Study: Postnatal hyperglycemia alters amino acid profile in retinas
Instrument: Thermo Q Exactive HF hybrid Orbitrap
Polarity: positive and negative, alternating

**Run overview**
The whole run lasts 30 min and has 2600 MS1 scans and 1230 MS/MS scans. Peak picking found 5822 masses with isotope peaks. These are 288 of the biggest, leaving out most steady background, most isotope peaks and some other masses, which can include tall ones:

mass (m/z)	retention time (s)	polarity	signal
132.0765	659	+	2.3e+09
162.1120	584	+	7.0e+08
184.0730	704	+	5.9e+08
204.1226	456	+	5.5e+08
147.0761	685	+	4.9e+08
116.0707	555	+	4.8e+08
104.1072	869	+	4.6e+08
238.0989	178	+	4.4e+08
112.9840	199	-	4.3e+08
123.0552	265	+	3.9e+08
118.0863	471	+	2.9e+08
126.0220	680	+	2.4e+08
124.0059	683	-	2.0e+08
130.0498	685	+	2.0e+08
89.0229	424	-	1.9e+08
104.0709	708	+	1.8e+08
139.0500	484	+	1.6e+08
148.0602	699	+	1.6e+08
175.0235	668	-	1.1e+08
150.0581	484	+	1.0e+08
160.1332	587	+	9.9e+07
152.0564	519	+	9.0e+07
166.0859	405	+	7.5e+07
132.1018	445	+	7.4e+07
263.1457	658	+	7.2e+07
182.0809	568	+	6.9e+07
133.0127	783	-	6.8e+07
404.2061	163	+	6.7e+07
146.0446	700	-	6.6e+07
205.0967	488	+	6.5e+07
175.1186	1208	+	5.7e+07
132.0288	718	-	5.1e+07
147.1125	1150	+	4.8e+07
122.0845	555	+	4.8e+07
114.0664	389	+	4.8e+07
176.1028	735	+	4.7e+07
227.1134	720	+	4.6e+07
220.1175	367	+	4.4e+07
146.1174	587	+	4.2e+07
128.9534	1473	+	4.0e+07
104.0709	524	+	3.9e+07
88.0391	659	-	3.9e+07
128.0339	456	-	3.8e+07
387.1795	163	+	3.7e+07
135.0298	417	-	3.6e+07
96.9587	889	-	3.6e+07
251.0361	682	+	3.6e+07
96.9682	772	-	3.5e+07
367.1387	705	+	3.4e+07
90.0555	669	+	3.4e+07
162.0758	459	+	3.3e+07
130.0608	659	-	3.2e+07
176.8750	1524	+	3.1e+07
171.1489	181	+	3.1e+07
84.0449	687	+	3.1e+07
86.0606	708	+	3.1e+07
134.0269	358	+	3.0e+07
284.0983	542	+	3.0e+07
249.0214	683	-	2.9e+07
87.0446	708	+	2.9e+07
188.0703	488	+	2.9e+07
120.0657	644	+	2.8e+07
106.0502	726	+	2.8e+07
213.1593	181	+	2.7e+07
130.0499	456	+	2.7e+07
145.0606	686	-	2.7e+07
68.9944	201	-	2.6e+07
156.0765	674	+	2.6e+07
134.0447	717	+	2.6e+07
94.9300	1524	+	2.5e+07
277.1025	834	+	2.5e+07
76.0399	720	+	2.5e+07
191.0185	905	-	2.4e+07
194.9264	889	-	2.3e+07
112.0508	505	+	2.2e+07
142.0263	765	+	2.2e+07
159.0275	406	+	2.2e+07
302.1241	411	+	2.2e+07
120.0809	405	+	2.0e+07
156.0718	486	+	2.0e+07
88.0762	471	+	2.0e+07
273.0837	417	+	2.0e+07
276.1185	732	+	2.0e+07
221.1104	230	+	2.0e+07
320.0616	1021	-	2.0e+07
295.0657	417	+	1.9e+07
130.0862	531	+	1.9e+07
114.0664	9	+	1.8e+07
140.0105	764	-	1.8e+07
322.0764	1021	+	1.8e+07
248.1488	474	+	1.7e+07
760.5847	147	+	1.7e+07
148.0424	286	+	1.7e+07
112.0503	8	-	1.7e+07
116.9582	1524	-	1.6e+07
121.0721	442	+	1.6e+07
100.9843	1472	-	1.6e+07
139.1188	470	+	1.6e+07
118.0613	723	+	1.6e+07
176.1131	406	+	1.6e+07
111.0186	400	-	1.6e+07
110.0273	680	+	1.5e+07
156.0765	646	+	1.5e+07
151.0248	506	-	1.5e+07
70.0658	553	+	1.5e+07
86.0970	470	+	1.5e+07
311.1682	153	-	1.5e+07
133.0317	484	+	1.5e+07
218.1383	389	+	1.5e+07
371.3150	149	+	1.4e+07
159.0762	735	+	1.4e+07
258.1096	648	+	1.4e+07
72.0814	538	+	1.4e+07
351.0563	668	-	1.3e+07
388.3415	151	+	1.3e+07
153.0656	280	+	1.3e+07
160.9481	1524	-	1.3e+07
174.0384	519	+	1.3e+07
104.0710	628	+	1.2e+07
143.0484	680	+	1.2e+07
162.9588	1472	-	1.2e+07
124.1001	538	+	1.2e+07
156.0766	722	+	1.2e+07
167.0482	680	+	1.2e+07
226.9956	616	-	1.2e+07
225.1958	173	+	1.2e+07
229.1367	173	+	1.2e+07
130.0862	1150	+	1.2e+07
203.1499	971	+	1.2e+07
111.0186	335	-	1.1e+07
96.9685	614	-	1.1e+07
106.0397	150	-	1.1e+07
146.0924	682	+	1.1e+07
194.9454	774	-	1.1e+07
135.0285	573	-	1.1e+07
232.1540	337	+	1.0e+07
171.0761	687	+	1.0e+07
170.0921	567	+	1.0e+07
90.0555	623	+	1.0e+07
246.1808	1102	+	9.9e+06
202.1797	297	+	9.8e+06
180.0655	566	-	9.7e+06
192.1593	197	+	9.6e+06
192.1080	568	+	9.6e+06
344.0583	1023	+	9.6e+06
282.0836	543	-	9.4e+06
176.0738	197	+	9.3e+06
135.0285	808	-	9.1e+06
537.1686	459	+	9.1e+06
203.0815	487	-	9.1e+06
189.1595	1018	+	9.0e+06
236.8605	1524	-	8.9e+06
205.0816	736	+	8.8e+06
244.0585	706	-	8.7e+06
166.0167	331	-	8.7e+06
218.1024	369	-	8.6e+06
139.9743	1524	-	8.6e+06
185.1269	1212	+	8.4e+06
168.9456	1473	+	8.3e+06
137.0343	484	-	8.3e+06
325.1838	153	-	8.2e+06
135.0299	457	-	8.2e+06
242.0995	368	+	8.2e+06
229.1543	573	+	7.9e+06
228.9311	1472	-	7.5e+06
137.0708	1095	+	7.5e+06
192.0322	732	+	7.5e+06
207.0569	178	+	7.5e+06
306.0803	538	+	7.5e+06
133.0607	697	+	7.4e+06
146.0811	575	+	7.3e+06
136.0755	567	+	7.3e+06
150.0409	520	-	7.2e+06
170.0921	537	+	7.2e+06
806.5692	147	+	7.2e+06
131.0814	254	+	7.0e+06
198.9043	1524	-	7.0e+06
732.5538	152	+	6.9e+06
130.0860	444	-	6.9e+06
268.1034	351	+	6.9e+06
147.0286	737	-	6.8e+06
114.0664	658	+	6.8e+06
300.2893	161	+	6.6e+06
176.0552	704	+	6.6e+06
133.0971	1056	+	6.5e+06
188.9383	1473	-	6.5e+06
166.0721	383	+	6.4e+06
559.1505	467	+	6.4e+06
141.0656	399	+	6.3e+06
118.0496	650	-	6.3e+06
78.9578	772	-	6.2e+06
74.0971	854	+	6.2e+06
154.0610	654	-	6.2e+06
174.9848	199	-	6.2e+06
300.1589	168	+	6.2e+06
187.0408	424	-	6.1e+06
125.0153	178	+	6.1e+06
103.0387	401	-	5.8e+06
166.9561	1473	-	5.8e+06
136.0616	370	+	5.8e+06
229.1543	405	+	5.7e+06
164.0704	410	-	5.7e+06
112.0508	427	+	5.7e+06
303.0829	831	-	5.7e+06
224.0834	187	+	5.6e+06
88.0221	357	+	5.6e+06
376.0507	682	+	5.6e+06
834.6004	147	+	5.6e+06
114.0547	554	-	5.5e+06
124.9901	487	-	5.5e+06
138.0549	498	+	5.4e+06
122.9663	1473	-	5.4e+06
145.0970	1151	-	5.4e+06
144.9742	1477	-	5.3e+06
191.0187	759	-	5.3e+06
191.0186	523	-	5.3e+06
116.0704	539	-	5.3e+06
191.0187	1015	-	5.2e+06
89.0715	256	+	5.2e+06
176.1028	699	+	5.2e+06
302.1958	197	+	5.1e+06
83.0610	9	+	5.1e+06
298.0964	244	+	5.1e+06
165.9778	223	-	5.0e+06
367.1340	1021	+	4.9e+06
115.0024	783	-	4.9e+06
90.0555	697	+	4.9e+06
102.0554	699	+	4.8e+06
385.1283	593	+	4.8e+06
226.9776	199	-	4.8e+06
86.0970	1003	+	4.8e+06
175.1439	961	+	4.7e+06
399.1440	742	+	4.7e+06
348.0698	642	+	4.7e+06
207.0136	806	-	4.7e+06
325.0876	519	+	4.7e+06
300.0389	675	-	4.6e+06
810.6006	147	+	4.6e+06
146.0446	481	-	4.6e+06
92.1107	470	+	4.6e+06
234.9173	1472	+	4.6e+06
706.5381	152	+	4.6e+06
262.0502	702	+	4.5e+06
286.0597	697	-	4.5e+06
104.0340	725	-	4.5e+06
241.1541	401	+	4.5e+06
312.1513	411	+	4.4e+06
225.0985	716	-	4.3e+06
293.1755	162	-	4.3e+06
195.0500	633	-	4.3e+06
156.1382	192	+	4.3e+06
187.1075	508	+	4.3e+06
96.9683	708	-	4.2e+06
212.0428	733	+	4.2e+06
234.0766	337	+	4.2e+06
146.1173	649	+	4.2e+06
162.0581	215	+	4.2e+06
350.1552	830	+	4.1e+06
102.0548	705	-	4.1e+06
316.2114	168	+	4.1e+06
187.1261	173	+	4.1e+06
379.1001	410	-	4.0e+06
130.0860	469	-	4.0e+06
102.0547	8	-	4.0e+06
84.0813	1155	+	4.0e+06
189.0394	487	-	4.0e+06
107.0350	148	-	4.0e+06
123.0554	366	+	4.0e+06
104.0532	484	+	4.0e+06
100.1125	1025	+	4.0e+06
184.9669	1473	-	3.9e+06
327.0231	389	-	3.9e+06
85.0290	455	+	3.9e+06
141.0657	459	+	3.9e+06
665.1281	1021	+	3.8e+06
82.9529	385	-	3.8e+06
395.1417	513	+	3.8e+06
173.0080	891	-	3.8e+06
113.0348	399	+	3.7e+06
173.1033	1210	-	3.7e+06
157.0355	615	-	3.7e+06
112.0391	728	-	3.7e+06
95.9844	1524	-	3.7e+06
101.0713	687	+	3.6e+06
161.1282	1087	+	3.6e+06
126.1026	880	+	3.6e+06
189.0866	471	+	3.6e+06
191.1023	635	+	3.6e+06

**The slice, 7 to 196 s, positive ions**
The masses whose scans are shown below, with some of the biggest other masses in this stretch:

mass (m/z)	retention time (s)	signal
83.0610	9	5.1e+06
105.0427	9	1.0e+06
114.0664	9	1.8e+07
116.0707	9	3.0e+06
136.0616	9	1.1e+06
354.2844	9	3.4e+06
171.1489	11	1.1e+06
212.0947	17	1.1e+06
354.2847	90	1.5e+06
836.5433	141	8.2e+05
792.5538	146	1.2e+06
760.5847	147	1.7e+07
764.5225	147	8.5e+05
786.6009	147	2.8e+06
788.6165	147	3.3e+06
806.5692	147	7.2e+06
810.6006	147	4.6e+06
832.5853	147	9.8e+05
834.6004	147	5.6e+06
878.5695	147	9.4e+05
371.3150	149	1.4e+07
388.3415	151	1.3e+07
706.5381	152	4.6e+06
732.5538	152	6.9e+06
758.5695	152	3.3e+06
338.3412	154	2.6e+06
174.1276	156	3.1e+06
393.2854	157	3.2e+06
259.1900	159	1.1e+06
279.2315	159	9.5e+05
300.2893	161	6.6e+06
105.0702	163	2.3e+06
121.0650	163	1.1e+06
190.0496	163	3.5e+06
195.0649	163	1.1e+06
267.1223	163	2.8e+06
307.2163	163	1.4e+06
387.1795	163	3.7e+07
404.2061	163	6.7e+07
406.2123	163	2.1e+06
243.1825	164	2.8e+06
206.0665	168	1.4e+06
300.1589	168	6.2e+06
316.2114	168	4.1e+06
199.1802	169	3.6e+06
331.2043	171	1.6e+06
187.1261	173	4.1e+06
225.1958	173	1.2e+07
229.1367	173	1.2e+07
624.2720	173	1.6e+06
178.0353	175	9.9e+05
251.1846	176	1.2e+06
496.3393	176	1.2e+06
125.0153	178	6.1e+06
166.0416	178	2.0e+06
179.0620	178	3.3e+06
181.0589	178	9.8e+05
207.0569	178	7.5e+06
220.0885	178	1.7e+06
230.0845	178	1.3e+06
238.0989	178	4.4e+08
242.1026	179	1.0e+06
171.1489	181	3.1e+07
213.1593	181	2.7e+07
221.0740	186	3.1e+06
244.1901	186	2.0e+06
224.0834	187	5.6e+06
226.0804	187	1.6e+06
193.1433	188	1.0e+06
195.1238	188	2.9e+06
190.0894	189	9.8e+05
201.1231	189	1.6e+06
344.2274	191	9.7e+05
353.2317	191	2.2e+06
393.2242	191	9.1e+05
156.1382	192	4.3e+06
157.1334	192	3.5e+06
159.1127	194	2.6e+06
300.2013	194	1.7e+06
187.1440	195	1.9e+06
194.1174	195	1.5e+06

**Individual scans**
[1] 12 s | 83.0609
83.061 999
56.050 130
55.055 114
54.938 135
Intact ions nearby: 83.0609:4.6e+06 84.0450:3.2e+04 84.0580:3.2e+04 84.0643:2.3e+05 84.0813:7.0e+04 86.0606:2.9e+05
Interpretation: Ion formula C4H7N2+; adduct and structure open.

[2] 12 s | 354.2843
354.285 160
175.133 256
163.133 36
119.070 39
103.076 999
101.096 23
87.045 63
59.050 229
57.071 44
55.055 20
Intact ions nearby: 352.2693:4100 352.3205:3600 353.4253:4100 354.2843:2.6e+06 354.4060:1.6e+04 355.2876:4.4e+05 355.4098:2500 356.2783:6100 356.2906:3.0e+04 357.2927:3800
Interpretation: Ion C17H40NO6+, likely [M+NH4]+ of C17H36O6; structure open. Class: Organooxygen compounds.
Structure candidates for C17H36O6 [M+NH4]+, most likely first: CCCCOCCOCCOCOCCOCCOCCCC: 0.42 | other: 0.58
Peaks: 354.285 = C17H40NO6+ precursor | 175.133 = C9H19O3+ | 103.076 = C5H11O2+ | 87.045 = C4H7O2+ | 59.050 = C3H7O+ | 57.071 = C4H9+

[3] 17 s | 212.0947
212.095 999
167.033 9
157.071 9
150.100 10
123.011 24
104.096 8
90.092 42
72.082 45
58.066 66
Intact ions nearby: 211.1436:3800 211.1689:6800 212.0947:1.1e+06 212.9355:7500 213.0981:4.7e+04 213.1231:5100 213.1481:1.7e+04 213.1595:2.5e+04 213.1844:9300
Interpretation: Ion formula C7H18NO4S+; adduct and structure open.
Peaks: 212.095 = C7H18NO4S+ precursor | 123.011 = C3H7O3S+ loss of C4H11NO | 90.092 = C4H12NO+ loss of C3H6O3S | 72.082 = C4H10N+ loss of C3H8O4S | 58.066 = C3H8N+ loss of C4H10O4S

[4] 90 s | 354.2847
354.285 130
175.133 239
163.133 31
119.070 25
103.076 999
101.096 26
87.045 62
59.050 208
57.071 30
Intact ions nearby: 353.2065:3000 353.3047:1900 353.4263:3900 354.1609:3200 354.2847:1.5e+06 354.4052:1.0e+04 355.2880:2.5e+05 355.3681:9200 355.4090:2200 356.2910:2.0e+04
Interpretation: Ion C17H40NO6+, likely [M+NH4]+ of C17H36O6; structure open. Class: Organooxygen compounds.
Structure candidates for C17H36O6 [M+NH4]+, most likely first: CCCCOCCOCCOCOCCOCCOCCCC: 0.42 | other: 0.58
Peaks: 354.285 = C17H40NO6+ precursor | 175.133 = C9H19O3+ | 103.076 = C5H11O2+ | 87.045 = C4H7O2+ | 59.050 = C3H7O+

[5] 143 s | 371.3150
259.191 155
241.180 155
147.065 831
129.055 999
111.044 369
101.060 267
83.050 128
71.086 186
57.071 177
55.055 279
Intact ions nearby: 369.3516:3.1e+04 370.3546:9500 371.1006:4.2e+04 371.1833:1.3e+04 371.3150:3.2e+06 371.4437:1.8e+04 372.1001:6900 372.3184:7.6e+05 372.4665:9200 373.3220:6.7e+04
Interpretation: [M+H]+ of Di(2-ethylhexyl) adipate (C22H42O4); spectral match. CCCCC(CC)COC(=O)CCCCC(=O)OCC(CC)CCCC Regioisomers cannot be ruled out by MS2. Class: Lipids and lipid-like molecules > Fatty Acyls.
Peaks: 259.191 = C14H27O4+ (*OC(=O)CCCCC(=O)OCC(CC)CCCC) | 241.180 = C14H25O3+ (*C(=O)CCCCC(=O)OCC(CC)CCCC) | 147.065 = C6H11O4+ | 129.055 = C6H9O3+ | 111.044 = C6H7O2+ | 101.060 = C5H9O2+ | 83.050 = C5H7O+ | 71.086 = C5H11+ | 57.071 = C4H9+ (*CCCC) | 55.055 = C4H7+

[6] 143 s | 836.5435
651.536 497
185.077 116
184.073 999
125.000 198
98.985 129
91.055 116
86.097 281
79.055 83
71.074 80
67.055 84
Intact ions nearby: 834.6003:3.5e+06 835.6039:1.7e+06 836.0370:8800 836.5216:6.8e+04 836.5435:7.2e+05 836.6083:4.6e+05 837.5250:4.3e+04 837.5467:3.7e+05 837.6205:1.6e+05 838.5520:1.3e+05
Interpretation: Level 3: PS 40:6 | C46H78NO10P | [M+H]+. Sum composition; the individual chains are not resolved.
Peaks: 651.536 = C43H71O4+ loss of C3H8NO6P | 98.985 = H4O4P+ | 91.055 = C7H7+ | 79.055 = C6H7+ | 67.055 = C5H7+

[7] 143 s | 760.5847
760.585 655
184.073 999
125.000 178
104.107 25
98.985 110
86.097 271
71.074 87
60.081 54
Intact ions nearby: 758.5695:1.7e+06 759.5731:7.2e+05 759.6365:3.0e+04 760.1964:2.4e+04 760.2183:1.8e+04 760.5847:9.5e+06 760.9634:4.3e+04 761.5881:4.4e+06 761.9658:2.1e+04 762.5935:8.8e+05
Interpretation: [M+H]+ of PC 34:1, C42H82NO8P (rule-based lipid annotation).
Peaks: 760.585 = C42H83NO8P+ precursor | 184.073 = C5H15NO4P+ | 125.000 = C2H6O4P+ | 98.985 = H4O4P+ | 86.097 = C5H12N+ | 60.081 = C3H10N+

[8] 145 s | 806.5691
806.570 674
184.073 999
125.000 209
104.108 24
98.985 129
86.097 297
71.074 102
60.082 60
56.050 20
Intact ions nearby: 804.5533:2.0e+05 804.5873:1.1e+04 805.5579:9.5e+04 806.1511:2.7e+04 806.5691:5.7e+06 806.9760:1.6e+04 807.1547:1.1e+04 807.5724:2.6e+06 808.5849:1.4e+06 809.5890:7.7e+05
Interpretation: Fragments are those of a phosphatidylcholine. Mass fits PC 38:6, C46H80NO8P, as [M+H]+. Sum composition; the individual chains are not resolved.
Peaks: 806.570 = C46H81NO8P+ precursor | 184.073 = C5H15NO4P+ | 125.000 = C2H6O4P+ | 98.985 = H4O4P+ | 86.097 = C5H12N+ | 60.082 = C3H10N+

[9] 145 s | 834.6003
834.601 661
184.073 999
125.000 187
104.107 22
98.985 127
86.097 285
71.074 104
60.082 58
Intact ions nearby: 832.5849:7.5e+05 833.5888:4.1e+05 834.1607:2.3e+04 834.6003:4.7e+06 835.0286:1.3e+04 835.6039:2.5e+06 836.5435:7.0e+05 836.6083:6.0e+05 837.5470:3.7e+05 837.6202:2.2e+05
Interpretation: phosphatidylcholine; PC 40:6; C48H84NO8P; [M+H]+.
Peaks: 834.601 = C48H85NO8P+ precursor | 184.073 = C5H15NO4P+ | 125.000 = C2H6O4P+ | 98.985 = H4O4P+ | 86.097 = C5H12N+ | 60.082 = C3H10N+

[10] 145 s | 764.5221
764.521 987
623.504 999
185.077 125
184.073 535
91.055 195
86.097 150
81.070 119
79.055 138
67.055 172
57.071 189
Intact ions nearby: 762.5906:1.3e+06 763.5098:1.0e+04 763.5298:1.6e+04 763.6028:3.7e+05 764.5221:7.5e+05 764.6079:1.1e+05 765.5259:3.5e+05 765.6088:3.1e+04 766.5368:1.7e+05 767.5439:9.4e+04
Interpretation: Ion formula C43H75NO8P+; adduct and structure open. Class: Glycerophospholipids.
Peaks: 764.521 = C43H75NO8P+ precursor | 623.504 = C41H67O4+ loss of C2H8NO4P | 184.073 = C5H15NO4P+ | 91.055 = C7H7+ | 86.097 = C5H12N+ | 81.070 = C6H9+ | 79.055 = C6H7+ | 67.055 = C5H7+ | 57.071 = C4H9+

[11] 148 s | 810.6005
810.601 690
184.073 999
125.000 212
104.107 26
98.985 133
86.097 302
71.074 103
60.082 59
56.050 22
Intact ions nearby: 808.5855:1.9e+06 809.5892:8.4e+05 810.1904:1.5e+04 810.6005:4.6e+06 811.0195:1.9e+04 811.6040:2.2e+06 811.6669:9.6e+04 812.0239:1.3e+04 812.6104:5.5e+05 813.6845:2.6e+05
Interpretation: Fragments are those of a phosphatidylcholine. Mass fits PC 38:4, C46H84NO8P, as [M+H]+.
Peaks: 810.601 = C46H85NO8P+ precursor | 184.073 = C5H15NO4P+ | 125.000 = C2H6O4P+ | 98.985 = H4O4P+ | 86.097 = C5H12N+ | 60.082 = C3H10N+

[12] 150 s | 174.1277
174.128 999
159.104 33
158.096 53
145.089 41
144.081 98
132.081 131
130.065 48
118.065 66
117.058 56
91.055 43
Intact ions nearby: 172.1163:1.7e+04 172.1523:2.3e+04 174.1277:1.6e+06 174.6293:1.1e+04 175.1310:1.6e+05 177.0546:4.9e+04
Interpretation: [M+H]+, C12H15N, CC1=CC(C)(C)Nc2ccccc21, 2,2,4-Trimethyl-1,2-dihydroquinoline [level 2] Isomers are not excluded. (Quinolines and derivatives).
Peaks: 174.128 = C12H16N+ precursor | 159.104 = C11H13N+• | 158.096 = C11H12N+ loss of CH4 | 145.089 = C10H11N+• | 144.081 = C10H10N+ loss of C2H6 | 132.081 = C9H10N+ loss of C3H6 | 130.065 = C9H8N+ loss of C3H8 | 118.065 = C8H8N+ loss of C4H8 | 117.058 = C8H7N+• | 91.055 = C7H7+ loss of C5H9N

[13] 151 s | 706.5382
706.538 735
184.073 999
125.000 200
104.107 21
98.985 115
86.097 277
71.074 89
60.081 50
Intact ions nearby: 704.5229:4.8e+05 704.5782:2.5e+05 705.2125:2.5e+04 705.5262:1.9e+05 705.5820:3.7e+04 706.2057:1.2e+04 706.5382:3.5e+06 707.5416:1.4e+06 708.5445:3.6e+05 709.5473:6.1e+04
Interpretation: Fragments are those of a phosphatidylcholine. Mass fits PC 30:0, C38H76NO8P, as [M+H]+.
Peaks: 706.538 = C38H77NO8P+ precursor | 184.073 = C5H15NO4P+ | 125.000 = C2H6O4P+ | 98.985 = H4O4P+ | 86.097 = C5H12N+ | 60.081 = C3H10N+

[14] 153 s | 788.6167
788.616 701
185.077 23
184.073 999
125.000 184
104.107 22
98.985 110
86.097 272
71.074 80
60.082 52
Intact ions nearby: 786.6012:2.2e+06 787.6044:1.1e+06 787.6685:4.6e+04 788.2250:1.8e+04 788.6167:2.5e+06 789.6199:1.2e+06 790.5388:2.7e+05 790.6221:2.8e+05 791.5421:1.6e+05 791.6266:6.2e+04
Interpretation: [M+H]+ of PC 36:1, C44H86NO8P (rule-based lipid annotation). Only the total of carbons and double bonds is known.
Peaks: 788.616 = C44H87NO8P+ precursor | 184.073 = C5H15NO4P+ | 125.000 = C2H6O4P+ | 98.985 = H4O4P+ | 86.097 = C5H12N+ | 60.082 = C3H10N+

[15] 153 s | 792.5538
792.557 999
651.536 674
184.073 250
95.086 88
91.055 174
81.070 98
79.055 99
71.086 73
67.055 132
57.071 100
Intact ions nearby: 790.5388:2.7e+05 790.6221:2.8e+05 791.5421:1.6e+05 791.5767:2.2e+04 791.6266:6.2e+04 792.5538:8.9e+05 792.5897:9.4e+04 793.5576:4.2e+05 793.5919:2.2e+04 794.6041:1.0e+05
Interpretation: Best ion formula, uncertain: C45H79NO8P+. Class: Glycerophospholipids.
Peaks: 792.557 = C45H79NO8P+ precursor | 651.536 = C43H71O4+ loss of C2H8NO4P | 184.073 = C5H15NO4P+ | 95.086 = C7H11+ | 91.055 = C7H7+ | 81.070 = C6H9+ | 79.055 = C6H7+ | 71.086 = C5H11+ | 67.055 = C5H7+ | 57.071 = C4H9+

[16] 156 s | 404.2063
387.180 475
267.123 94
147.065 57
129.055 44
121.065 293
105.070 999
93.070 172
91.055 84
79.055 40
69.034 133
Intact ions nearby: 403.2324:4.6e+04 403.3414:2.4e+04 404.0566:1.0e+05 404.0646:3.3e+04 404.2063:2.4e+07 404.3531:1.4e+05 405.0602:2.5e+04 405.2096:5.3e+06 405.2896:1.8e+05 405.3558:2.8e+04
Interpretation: Ion C22H30NO6+, likely [M+NH4]+ of C22H26O6; structure open.
Structure candidates for C22H26O6 [M+NH4]+, most likely first: Cc1ccc(C2OC3COC(c4ccc(C)cc4)OC3C(C(O)CO)O2)cc1: 0.47 | Cc1cccc(C2OC3COC(c4cccc(C)c4)OC3C(C(O)CO)O2)c1: 0.06 | Cc1ccccc1C1OC2COC(c3ccccc3C)OC2C(C(O)CO)O1: 0.05 | Cc1ccc(C2OCC(C3OC(c4ccc(C)cc4)OC3C(O)CO)O2)cc1: 0.04 | other: 0.38
Peaks: 387.180 = C22H27O6+ loss of NH3 | 267.123 = C14H19O5+ loss of C8H11NO | 147.065 = C6H11O4+ | 129.055 = C6H9O3+ | 121.065 = C8H9O+ | 105.070 = C8H9+ | 93.070 = C7H9+ | 91.055 = C7H7+ | 79.055 = C6H7+ | 69.034 = C4H5O+

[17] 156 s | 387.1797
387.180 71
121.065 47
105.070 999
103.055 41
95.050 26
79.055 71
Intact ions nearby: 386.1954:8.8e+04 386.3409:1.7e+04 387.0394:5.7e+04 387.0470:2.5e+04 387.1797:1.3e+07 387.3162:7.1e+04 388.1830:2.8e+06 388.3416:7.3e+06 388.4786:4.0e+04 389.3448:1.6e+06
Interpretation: Comes out with scan 16, and together they fit one molecule, C22H26O6, as [M+NH4]+ there and [M+H]+ here. So this ion is probably C22H27O6+.
Peaks: 387.180 = C22H27O6+ precursor | 121.065 = C8H9O+ | 105.070 = C8H9+ | 103.055 = C8H7+ | 79.055 = C6H7+

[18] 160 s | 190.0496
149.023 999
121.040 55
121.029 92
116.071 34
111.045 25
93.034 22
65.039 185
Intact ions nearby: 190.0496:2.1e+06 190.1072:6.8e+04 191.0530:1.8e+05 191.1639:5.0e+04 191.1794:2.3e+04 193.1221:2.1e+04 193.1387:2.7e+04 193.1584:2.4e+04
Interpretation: Ion formula C10H8NO3+; adduct and structure open.
Peaks: 149.023 = C8H5O3+ loss of C2H3N | 121.029 = C7H5O2+ loss of C3H3NO | 65.039 = C5H5+ loss of C5H3NO3

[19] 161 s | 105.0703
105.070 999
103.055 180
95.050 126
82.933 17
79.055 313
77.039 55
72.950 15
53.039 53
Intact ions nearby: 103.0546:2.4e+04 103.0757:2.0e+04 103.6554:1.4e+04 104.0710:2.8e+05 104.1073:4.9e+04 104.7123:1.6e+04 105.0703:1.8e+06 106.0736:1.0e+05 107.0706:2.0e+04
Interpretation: Appears at about the same time as scan 16, whose fragments include this mass, so it may be a piece broken off in the ion source. Going by this scan only: Ion formula C8H9+; adduct and structure open.
Peaks: 105.070 = C8H9+ precursor | 79.055 = C6H7+ loss of C2H2 | 77.039 = C6H5+ loss of C2H4 | 53.039 = C4H5+ loss of C4H4

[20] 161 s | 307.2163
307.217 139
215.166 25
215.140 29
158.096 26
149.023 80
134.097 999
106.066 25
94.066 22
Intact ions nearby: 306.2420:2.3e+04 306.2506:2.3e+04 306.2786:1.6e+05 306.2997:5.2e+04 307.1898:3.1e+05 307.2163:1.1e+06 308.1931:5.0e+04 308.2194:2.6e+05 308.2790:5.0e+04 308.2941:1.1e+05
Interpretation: Ion formula C21H27N2+; adduct and structure open.
Peaks: 307.217 = C21H27N2+ precursor | 134.097 = C9H12N+ loss of C12H15N

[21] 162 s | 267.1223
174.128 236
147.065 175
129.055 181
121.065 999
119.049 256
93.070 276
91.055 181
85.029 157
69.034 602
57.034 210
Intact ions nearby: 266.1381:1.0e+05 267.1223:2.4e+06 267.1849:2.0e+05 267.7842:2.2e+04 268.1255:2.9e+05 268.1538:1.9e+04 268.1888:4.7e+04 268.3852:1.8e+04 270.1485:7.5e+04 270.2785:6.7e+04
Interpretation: Ion formula C14H19O5+; adduct and structure open.
Structure candidates for C14H20O6 [M+H-H2O]+, most likely first: Cc1ccc(C2OC(CO)C(O)C(C(O)CO)O2)cc1: 0.06 | Cc1ccc(C2OCC(O)C(C(O)C(O)CO)O2)cc1: 0.06 | other: 0.88
Peaks: 147.065 = C6H11O4+ loss of C8H8O | 129.055 = C6H9O3+ loss of C8H10O2 | 121.065 = C8H9O+ loss of C6H10O4 | 119.049 = C8H7O+ loss of C6H12O4 | 93.070 = C7H9+ loss of C7H10O5 | 91.055 = C7H7+ loss of C7H12O5 | 85.029 = C4H5O2+ loss of C10H14O3 | 69.034 = C4H5O+ loss of C10H14O4 | 57.034 = C3H5O+

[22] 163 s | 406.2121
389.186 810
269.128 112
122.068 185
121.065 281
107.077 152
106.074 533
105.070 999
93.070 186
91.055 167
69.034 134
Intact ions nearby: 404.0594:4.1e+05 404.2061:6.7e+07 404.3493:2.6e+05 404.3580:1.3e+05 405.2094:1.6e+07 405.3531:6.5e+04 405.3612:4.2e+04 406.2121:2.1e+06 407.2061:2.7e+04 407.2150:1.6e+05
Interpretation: Level 4: C24H27N3O3 | [M+H]+.
Peaks: 389.186 = C24H25N2O3+ loss of NH3 | 269.128 = C16H17N2O2+ loss of C8H11NO | 121.065 = C8H9O+ | 105.070 = C8H9+ | 93.070 = C7H9+ | 91.055 = C7H7+ | 69.034 = C4H5O+

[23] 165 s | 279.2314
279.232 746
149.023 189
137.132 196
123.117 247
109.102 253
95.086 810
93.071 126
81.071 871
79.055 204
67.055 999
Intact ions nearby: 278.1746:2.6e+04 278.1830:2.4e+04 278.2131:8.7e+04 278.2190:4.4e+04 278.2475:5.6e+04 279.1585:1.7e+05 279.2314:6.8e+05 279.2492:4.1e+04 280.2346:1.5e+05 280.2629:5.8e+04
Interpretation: Ion formula C18H31O2+; adduct and structure open. Class: Fatty Acyls.
Peaks: 279.232 = C18H31O2+ precursor | 137.132 = C10H17+ loss of C8H14O2 | 123.117 = C9H15+ loss of C9H16O2 | 109.102 = C8H13+ loss of C10H18O2 | 95.086 = C7H11+ loss of C11H20O2 | 93.071 = C7H9+ loss of C11H22O2 | 81.071 = C6H9+ loss of C12H22O2 | 79.055 = C6H7+ | 67.055 = C5H7+

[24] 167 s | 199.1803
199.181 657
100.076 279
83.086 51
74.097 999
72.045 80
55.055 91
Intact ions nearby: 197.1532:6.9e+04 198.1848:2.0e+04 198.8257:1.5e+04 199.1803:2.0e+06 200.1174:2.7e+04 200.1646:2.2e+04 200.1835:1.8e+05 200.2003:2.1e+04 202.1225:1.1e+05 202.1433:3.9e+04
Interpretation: Ion C11H23N2O+, likely [M+H]+ of C11H22N2O; structure open. Class: Organic carbonic acids and derivatives.
Structure candidates for C11H22N2O [M+H]+, most likely first: 3-cyclohexyl-1,1-diethylurea, CCN(CC)C(=O)NC1CCCCC1: 0.20 | other: 0.80
Peaks: 199.181 = C11H23N2O+ precursor | 100.076 = C5H10NO+ loss of C6H13N | 83.086 = C6H11+ loss of C5H12N2O | 74.097 = C4H12N+ loss of C7H11NO | 72.045 = C3H6NO+ loss of C8H17N | 55.055 = C4H7+ loss of C7H16N2O

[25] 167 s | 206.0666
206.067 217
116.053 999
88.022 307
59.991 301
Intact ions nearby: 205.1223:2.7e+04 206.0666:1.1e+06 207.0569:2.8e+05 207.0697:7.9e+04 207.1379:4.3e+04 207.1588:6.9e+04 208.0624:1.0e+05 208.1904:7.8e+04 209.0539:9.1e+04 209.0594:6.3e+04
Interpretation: Ion C8H16NOS2+, likely [M+H]+ of C8H15NOS2; structure open.
Structure candidates for C8H15NOS2 [M+H]+, most likely first: oxiran-2-ylmethyl N,N-diethylcarbamodithioate, CCN(CC)C(=S)SCC1CO1: 0.17 | 2-oxopropyl N,N-diethylcarbamodithioate, CCN(CC)C(=S)SCC(C)=O: 0.09 | other: 0.74
Peaks: 206.067 = C8H16NOS2+ precursor | 116.053 = C5H10NS+ loss of C3H6OS | 88.022 = C3H6NS+ loss of C5H10OS | 59.991 = CH2NS+ loss of C7H14OS

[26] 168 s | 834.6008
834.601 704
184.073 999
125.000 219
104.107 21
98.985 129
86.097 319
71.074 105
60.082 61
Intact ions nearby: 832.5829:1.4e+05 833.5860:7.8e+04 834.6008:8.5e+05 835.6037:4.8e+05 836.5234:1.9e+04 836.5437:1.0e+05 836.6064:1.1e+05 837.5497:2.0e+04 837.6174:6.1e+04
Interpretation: Fragments are those of a phosphatidylcholine. Mass fits PC 40:6, C48H84NO8P, as [M+H]+.
Peaks: 834.601 = C48H85NO8P+ precursor | 184.073 = C5H15NO4P+ | 125.000 = C2H6O4P+ | 98.985 = H4O4P+ | 86.097 = C5H12N+ | 60.082 = C3H10N+

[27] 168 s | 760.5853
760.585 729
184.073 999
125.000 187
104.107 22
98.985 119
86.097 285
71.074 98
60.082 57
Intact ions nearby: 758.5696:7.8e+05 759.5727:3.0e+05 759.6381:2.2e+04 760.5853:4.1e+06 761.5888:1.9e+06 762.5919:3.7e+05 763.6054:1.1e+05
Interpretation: PC 34:1, C42H82NO8P, [M+H]+; phosphatidylcholine by its class-specific fragments. Sum composition; the individual chains are not resolved.
Peaks: 760.585 = C42H83NO8P+ precursor | 184.073 = C5H15NO4P+ | 125.000 = C2H6O4P+ | 98.985 = H4O4P+ | 86.097 = C5H12N+ | 60.082 = C3H10N+

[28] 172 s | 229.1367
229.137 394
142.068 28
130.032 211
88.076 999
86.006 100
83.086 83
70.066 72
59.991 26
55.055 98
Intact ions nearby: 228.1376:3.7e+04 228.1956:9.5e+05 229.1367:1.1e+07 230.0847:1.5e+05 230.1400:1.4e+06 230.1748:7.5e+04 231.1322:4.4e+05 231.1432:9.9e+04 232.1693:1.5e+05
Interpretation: Ion formula C11H21N2OS+; adduct and structure open. Class: Oxazinanes.
Peaks: 229.137 = C11H21N2OS+ precursor | 130.032 = C5H8NOS+ loss of C6H13N | 88.076 = C4H10NO+ loss of C7H11NS | 86.006 = C3H4NS+ loss of C8H17NO | 83.086 = C6H11+ loss of C5H10N2OS | 70.066 = C4H8N+ loss of C7H13NOS | 55.055 = C4H7+ loss of C7H14N2OS

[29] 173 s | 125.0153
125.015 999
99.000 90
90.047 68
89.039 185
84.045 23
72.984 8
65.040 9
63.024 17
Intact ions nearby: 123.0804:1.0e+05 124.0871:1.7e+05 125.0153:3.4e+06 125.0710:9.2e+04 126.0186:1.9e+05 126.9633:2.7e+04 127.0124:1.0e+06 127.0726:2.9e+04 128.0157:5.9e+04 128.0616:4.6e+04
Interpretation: Ion formula C7H6Cl+; adduct and structure open.
Peaks: 125.015 = C7H6Cl+ precursor | 99.000 = C5H4Cl+ loss of C2H2 | 90.047 = C7H6+• | 89.039 = C7H5+ loss of HCl | 72.984 = C3H2Cl+ loss of C4H4 | 65.040 = C5H5+ loss of C2HCl | 63.024 = C5H3+ loss of C2H3Cl

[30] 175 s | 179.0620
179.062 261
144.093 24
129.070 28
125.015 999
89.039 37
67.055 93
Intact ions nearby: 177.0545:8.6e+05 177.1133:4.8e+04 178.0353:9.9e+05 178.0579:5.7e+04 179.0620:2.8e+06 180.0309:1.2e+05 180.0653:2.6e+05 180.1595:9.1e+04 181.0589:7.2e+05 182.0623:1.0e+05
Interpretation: Ion formula C11H12Cl+; adduct and structure open. Class: Benzene and substituted derivatives. Possibly formed in the source.
Peaks: 179.062 = C11H12Cl+ precursor | 125.015 = C7H6Cl+ loss of C4H6 | 67.055 = C5H7+ loss of C6H5Cl

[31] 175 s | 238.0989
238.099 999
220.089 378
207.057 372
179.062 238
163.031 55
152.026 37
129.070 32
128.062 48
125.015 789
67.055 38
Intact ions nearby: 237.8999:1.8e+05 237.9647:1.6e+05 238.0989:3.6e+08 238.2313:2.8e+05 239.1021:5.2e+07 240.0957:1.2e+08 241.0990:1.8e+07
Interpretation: Neutral formula C13H16ClNO ([M+H]+); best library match Ketamine, SMILES CNC1(c2ccccc2Cl)CCCCC1=O. Class: Benzene and substituted derivatives.
Peaks: 238.099 = C13H17ClNO+ precursor | 220.089 = C13H15ClN+ loss of H2O | 207.057 = C12H12ClO+ loss of CH5N | 179.062 = C11H12Cl+ loss of C2H5NO | 163.031 = C10H8Cl+ loss of C3H9NO | 152.026 = C8H7ClN+ loss of C5H10O | 129.070 = C10H9+ loss of C3H8ClNO | 125.015 = C7H6Cl+ chlorobenzyl | 67.055 = C5H7+ loss of C8H10ClNO

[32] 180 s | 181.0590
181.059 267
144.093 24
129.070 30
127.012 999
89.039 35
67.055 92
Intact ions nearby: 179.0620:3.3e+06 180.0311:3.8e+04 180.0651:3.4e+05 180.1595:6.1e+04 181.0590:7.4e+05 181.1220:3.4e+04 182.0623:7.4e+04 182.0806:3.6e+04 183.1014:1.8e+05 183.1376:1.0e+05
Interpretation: Ion formula C11H12Cl+; adduct and structure open. The selected precursor is its M+2 isotope peak.

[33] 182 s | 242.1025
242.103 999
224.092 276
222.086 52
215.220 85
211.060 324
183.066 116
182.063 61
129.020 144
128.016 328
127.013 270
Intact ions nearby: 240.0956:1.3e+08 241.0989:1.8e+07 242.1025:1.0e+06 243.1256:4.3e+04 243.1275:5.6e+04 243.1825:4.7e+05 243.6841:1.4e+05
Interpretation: Neutral losses: H2O to 224.092, CH5N to 211.060.

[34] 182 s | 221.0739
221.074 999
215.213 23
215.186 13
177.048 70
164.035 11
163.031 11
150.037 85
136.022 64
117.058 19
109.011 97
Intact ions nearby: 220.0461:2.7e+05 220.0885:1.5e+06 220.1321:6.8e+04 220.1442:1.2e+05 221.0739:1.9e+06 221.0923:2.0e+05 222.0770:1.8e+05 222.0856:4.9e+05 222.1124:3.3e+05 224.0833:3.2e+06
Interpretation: Likely 2-(4-Morpholinyl)benzothiazole, c1ccc2sc(N3CCOCC3)nc2c1 (C11H12N2OS, [M+H]+). Class: Benzothiazoles.
Structure candidates for C11H12N2OS [M+H]+, most likely first: 2-(4-Morpholinyl)benzothiazole, c1ccc2sc(N3CCOCC3)nc2c1: 0.89 | other: 0.11
Peaks: 221.074 = C11H13N2OS+ precursor | 177.048 = C9H9N2S+ loss of C2H4O | 150.037 = C8H8NS+ loss of C3H5NO | 136.022 = C7H6NS+ (*c1nc2ccccc2s1) | 117.058 = C8H7N+• | 109.011 = C6H5S+ loss of C5H8N2O

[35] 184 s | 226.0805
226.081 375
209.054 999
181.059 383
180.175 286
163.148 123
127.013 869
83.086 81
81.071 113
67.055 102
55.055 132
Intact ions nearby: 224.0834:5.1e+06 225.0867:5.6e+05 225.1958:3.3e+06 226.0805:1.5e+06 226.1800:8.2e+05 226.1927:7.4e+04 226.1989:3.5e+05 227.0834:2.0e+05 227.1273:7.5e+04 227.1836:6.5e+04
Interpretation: Best ion formula, uncertain: C12H15ClNO+. The selected precursor is its M+2 isotope peak.

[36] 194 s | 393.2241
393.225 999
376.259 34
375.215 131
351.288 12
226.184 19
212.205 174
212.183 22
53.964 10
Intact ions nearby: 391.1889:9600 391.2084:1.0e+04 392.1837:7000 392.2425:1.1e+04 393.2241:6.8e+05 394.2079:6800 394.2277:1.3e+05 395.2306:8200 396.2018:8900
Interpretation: Ion C20H34NaO6+, likely [M+Na]+ of C20H34O6; structure open.

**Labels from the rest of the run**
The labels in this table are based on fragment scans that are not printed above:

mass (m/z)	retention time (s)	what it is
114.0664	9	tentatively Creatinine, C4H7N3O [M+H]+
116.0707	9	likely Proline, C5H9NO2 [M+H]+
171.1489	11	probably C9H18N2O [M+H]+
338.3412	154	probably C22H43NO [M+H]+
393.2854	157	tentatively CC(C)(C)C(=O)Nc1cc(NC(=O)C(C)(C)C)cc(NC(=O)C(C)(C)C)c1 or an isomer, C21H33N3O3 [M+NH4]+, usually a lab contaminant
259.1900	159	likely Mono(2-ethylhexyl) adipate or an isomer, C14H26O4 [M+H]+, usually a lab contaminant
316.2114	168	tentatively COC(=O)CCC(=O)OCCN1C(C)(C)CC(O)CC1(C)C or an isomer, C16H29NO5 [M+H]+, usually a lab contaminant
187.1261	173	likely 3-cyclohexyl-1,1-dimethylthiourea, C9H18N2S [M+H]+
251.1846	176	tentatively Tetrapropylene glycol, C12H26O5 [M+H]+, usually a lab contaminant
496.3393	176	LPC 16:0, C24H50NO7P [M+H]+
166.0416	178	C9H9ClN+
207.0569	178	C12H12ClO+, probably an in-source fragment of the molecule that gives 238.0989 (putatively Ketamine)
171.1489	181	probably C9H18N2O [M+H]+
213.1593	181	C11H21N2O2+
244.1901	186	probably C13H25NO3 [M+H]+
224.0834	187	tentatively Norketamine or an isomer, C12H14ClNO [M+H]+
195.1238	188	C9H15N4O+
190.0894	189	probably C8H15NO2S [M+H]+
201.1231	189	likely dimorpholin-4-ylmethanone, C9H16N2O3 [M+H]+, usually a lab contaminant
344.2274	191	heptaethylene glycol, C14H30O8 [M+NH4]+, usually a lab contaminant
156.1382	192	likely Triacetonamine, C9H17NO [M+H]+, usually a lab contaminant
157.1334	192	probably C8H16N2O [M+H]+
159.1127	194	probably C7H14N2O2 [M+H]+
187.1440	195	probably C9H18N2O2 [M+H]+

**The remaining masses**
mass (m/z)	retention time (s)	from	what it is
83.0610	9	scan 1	probably C4H7N2+
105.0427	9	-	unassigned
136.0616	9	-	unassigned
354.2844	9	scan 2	probably C17H36O6 [M+NH4]+
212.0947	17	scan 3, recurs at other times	C7H18NO4S+ (perhaps background, or a peak's tail)
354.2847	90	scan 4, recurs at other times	probably C17H36O6 [M+NH4]+ (perhaps background, or a peak's tail)
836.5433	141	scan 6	PS 40:6, C46H78NO10P [M+H]+
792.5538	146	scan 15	tentatively C45H79NO8P+
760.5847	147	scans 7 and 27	PC 34:1, C42H82NO8P [M+H]+
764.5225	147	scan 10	C43H75NO8P+
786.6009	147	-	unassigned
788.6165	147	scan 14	PC 36:1, C44H86NO8P [M+H]+
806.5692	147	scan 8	PC 38:6, C46H80NO8P [M+H]+
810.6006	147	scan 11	PC 38:4, C46H84NO8P [M+H]+
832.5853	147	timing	probably [M+Na]+ of the molecule that gives 810.6006 (PC 38:4)
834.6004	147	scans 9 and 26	PC 40:6, C48H84NO8P [M+H]+
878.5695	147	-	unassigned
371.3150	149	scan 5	putatively Di(2-ethylhexyl) adipate, C22H42O4 [M+H]+, usually a lab contaminant
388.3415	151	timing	probably [M+NH4]+ of the molecule that gives 371.3150 (putatively Di(2-ethylhexyl) adipate), usually a lab contaminant
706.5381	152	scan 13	PC 30:0, C38H76NO8P [M+H]+
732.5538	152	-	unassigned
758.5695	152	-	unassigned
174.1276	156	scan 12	putatively 2,2,4-Trimethyl-1,2-dihydroquinoline, C12H15N [M+H]+, usually a lab contaminant
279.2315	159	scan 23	C18H31O2+
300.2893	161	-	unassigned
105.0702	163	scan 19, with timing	C8H9+, probably an in-source fragment of the molecule that gives 404.2061 (C22H26O6)
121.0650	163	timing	probably an in-source fragment of the molecule that gives 404.2061 (C22H26O6)
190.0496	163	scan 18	C10H8NO3+
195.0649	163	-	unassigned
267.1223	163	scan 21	C14H19O5+
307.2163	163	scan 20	C21H27N2+
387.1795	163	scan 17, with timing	probably [M+H]+ of the molecule that gives 404.2061 (C22H26O6)
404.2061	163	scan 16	probably C22H26O6 [M+NH4]+
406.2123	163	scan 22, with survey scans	probably an isotope peak of 404.2061, and not the ion that its scan alone suggests
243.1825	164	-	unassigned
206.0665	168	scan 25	probably C8H15NOS2 [M+H]+
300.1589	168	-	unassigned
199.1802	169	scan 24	probably C11H22N2O [M+H]+
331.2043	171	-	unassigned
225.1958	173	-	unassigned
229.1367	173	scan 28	C11H21N2OS+
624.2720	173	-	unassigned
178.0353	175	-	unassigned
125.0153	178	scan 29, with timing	C7H6Cl+, probably an in-source fragment of the molecule that gives 238.0989 (putatively Ketamine)
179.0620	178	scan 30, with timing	C11H12Cl+, probably an in-source fragment of the molecule that gives 238.0989 (putatively Ketamine)
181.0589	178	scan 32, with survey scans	probably an isotope peak of 179.0620
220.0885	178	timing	probably [M+H-H2O]+ of the molecule that gives 238.0989 (putatively Ketamine)
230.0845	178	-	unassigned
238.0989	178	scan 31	putatively Ketamine, C13H16ClNO [M+H]+
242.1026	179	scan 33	unassigned
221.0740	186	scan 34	likely 2-(4-Morpholinyl)benzothiazole, C11H12N2OS [M+H]+, usually a lab contaminant
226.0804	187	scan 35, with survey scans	probably an isotope peak of 224.0834
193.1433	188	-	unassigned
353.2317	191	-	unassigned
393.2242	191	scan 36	probably C20H34O6 [M+Na]+
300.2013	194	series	probably an ethoxylated polymer, in a series with steps of C2H4O
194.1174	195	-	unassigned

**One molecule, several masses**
- At 147 s, 2 masses probably come from one molecule, PC 38:4 (C46H84NO8P): 810.6006 [M+H]+ and 832.5853 [M+Na]+.
- At 149 s, 2 masses probably come from one molecule, putatively Di(2-ethylhexyl) adipate (C22H42O4), usually a lab contaminant: 371.3150 [M+H]+ and 388.3415 [M+NH4]+.
- At 163 s, 4 masses probably come from one molecule, C22H26O6: 404.2061 [M+NH4]+, 387.1795 [M+H]+, 105.0702 fragment and 121.0650 fragment.
- At 178 s, 5 masses probably come from one molecule, putatively Ketamine (C13H16ClNO): 238.0989 [M+H]+, 220.0885 [M+H-H2O]+, 125.0153 fragment, 179.0620 fragment and 207.0569 fragment.